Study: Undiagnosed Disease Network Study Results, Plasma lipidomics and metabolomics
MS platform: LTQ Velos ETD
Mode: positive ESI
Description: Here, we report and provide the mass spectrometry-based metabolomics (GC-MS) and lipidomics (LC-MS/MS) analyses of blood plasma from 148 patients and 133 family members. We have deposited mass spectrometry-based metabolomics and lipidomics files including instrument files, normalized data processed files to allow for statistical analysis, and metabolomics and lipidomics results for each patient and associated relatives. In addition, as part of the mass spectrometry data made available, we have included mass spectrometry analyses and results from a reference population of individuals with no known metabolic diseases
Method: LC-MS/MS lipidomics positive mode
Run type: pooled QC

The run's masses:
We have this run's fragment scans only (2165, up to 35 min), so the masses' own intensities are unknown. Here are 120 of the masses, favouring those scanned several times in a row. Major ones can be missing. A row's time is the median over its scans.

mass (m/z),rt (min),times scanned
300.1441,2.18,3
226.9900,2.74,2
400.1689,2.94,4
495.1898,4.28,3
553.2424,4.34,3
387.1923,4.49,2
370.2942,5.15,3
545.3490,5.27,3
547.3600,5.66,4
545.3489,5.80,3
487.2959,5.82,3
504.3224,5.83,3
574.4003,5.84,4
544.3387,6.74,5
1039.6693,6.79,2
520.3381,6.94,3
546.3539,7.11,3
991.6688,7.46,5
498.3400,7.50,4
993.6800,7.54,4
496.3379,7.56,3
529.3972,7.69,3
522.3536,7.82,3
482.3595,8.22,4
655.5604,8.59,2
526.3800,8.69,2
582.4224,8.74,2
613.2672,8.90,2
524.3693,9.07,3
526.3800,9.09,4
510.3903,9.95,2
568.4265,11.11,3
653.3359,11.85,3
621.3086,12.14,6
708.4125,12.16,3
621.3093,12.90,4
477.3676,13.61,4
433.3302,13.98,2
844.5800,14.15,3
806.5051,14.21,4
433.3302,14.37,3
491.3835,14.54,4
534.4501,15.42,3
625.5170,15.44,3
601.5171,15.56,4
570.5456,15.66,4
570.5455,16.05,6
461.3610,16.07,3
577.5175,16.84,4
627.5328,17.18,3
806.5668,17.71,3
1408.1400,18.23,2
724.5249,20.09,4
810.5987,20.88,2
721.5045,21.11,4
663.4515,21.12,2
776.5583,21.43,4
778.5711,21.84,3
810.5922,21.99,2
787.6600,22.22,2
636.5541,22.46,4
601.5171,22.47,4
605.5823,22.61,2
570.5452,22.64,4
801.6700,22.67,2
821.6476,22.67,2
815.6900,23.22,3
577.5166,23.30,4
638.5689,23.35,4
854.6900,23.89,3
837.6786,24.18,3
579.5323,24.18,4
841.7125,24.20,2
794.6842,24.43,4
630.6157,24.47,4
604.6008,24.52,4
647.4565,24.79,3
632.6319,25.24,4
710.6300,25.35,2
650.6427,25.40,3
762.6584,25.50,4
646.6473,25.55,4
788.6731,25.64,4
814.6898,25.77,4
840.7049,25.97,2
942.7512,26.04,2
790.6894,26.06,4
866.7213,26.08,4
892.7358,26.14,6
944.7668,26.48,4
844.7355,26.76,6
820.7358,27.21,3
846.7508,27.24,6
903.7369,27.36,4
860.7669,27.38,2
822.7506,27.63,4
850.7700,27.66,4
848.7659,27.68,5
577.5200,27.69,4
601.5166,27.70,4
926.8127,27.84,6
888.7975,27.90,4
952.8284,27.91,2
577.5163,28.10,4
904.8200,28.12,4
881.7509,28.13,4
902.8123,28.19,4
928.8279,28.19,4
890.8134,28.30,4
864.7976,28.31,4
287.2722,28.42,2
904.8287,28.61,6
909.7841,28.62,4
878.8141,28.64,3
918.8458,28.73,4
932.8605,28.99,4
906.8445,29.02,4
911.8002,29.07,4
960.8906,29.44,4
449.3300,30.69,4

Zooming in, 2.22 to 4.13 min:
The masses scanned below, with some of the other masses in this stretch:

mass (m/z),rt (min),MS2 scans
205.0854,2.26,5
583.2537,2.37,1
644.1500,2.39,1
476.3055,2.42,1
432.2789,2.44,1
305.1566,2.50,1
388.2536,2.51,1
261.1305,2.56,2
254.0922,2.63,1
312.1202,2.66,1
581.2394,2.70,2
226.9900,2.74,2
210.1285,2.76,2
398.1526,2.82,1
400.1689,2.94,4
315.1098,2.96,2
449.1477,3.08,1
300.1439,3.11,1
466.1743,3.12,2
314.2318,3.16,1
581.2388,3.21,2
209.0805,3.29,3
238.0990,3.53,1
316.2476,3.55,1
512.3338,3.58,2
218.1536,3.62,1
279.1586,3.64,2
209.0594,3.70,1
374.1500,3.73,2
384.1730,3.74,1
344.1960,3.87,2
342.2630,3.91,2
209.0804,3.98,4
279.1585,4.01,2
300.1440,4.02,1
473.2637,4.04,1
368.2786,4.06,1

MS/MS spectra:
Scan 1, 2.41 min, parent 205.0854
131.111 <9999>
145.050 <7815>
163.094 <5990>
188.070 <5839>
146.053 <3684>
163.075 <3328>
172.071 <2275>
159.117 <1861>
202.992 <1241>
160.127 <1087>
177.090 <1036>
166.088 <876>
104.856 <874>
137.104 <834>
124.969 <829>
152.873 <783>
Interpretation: Ion formula C12H13O3+; adduct and structure open. A better scan would help confirm this.

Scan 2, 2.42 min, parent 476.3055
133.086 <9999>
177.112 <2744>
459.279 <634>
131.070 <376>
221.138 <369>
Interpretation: Likely decaethylene glycol, OCCOCCOCCOCCOCCOCCOCCOCCOCCOCCO (C20H42O11, [M+NH4]+). Confidence 0.87. Class: Organooxygen compounds.
Chance of each structure for C20H42O11 [M+NH4]+:
decaethylene glycol, OCCOCCOCCOCCOCCOCCOCCOCCOCCOCCO (87%)
not listed (13%)
Annotated peaks:
m/z 459.279 C20H43O11+ loss of NH3
m/z 177.112 C8H17O4+
m/z 133.086 C6H13O3+

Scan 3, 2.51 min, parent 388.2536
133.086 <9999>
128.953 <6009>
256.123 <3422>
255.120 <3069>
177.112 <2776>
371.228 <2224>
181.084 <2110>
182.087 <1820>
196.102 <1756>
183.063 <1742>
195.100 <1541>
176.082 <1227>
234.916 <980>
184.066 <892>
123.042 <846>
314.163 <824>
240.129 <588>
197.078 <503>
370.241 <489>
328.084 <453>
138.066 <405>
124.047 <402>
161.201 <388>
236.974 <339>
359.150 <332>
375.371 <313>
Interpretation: [M+NH4]+ of C16H34O9; best candidate, uncertain: Octaethylene glycol, OCCOCCOCCOCCOCCOCCOCCOCCO.

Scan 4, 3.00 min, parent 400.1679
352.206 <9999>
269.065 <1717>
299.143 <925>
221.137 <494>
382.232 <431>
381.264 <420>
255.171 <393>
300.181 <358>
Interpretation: Ion formula C21H26N3O3S+; adduct and structure open. A better scan would help confirm this. Much of the strong signal is not assigned to this ion.

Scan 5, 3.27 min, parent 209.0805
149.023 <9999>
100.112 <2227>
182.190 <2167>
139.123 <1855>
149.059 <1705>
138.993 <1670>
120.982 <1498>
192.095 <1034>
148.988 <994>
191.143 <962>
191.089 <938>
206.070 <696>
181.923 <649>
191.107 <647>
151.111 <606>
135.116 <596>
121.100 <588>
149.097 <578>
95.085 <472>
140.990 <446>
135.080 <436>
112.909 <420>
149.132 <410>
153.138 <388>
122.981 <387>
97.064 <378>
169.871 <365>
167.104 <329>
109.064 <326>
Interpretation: Tentative composition C11H13O4+. Confidence 0.53.
Annotated peaks:
m/z 149.059 C9H9O2+ loss of C2H4O2
m/z 149.023 C8H5O3+ loss of C3H8O
m/z 135.080 C9H11O+ loss of C2H2O3
m/z 121.100 C9H13+ loss of C2O4
m/z 95.085 C7H11+

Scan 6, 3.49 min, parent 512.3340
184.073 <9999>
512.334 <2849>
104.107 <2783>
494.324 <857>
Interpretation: Tentatively the lipid LPC 16:0;O (C24H50NO8P, [M+H]+). Confidence 0.99.
Annotated peaks:
m/z 512.334 C24H51NO8P+ (precursor)
m/z 494.324 C24H49NO7P+ loss of H2O
m/z 184.073 C5H15NO4P+
m/z 104.107 C5H14NO+

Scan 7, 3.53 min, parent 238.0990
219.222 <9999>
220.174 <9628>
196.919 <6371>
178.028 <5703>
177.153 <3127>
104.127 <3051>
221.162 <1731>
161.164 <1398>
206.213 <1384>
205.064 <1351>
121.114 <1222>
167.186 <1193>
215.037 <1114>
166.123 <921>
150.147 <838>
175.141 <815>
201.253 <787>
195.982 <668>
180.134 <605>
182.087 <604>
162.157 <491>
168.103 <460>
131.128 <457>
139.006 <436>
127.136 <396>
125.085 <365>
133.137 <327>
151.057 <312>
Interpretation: Not annotated.

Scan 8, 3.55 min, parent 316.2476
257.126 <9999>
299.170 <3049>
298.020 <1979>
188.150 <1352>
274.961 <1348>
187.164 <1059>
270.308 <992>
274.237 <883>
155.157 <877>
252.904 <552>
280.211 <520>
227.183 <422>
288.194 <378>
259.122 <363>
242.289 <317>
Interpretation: Ion formula C17H34NO4+; adduct and structure open. A better scan would help confirm this. Much of the strong signal is not assigned to this ion.

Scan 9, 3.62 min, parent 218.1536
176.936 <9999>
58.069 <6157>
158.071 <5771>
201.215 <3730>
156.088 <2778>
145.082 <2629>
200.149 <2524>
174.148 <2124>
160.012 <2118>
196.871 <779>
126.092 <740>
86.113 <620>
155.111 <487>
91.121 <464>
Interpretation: Fragments with one fitting formula: 126.092 C7H12NO+.

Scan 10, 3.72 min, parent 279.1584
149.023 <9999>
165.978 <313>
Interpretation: Tentatively Dibutyl phthalate, CCCCOC(=O)c1ccccc1C(=O)OCCCC or a related isomer (C16H22O4, [M+H]+). Confidence 0.52. Class: Benzene and substituted derivatives.
Annotated peaks:
m/z 149.023 C8H5O3+

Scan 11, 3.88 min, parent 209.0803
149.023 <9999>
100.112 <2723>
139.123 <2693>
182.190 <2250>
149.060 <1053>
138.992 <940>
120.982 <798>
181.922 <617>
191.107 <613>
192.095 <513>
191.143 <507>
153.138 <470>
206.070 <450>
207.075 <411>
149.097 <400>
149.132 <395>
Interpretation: Tentative composition C11H13O4+. Confidence 0.53.
Annotated peaks:
m/z 149.060 C9H9O2+ loss of C2H4O2
m/z 149.023 C8H5O3+ loss of C3H8O

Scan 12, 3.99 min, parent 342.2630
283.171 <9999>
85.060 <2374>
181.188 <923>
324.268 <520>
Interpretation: Tentative composition C19H36NO4+. A better scan would help confirm this. Much of the strong signal is not assigned to this ion.

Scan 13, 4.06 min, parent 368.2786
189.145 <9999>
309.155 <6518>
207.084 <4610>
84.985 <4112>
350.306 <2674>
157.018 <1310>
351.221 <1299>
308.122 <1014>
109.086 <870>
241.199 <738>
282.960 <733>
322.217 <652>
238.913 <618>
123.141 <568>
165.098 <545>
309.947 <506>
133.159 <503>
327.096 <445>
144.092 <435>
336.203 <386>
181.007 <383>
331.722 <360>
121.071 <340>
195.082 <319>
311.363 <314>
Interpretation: Tentative composition C21H38NO4+. Much of the strong signal is not assigned to this ion.

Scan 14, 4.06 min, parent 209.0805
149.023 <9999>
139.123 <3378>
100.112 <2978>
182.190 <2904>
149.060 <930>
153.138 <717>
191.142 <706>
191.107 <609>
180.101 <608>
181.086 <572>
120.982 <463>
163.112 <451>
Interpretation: Tentative composition C11H13O4+. Confidence 0.53.
Annotated peaks:
m/z 181.086 C10H13O3+ loss of CO
m/z 149.060 C9H9O2+ loss of C2H4O2
m/z 149.023 C8H5O3+ loss of C3H8O

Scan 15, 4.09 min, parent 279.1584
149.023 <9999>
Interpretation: Likely formula C16H22O4 ([M+H]+, ion C16H23O4+). Confidence 0.77. Class: Benzene and substituted derivatives.
Chance of each structure for C16H22O4 [M+H]+:
Dibutyl phthalate, CCCCOC(=O)c1ccccc1C(=O)OCCCC (27%)
Diisobutyl phthalate, CC(C)COC(=O)c1ccccc1C(=O)OCC(C)C (7%)
Octyl hydrogen phthalate, CCCCCCCCOC(=O)c1ccccc1C(=O)O (6%)
not listed (60%)
Annotated peaks:
m/z 149.023 C8H5O3+

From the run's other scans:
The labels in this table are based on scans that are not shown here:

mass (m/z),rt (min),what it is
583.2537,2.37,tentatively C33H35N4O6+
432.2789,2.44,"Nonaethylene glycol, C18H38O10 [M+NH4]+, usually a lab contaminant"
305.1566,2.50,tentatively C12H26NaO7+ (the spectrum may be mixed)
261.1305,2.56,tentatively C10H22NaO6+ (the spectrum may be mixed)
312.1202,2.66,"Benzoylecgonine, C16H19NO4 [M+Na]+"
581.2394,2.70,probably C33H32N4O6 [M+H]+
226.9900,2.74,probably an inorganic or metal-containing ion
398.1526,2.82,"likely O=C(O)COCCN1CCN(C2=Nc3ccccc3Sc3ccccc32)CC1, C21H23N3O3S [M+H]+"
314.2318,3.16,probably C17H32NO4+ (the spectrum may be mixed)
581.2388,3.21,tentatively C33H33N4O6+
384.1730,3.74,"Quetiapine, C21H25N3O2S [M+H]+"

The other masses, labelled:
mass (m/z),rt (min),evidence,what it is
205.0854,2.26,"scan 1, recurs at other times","probably C12H13O3+ (perhaps background, or a peak's tail)"
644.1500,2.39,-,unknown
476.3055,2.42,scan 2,"likely decaethylene glycol, C20H42O11 [M+NH4]+, usually a lab contaminant"
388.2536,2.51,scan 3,"tentatively Octaethylene glycol, C16H34O9 [M+NH4]+, usually a lab contaminant"
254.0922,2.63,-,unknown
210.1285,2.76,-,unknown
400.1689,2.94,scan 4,probably C21H26N3O3S+ (the spectrum may be mixed)
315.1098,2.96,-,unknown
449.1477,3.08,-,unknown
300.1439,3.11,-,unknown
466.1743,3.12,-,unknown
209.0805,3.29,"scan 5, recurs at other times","tentatively C11H13O4+ (perhaps background, or a peak's tail)"
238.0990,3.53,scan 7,unknown
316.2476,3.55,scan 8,probably C17H34NO4+ (the spectrum may be mixed)
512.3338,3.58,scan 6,"tentatively LPC 16:0;O, C24H50NO8P [M+H]+"
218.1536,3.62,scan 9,unknown
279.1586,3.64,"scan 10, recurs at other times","tentatively Dibutyl phthalate or an isomer, C16H22O4 [M+H]+, usually a lab contaminant (perhaps background, or a peak's tail)"
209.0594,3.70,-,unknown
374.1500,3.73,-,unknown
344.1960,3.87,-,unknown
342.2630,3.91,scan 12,tentatively C19H36NO4+ (the spectrum may be mixed)
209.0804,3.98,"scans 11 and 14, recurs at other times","tentatively C11H13O4+ (perhaps background, or a peak's tail)"
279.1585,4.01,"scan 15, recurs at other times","probably C16H22O4 [M+H]+ (perhaps background, or a peak's tail)"
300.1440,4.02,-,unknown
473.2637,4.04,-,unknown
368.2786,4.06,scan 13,tentatively C21H38NO4+ (the spectrum may be mixed)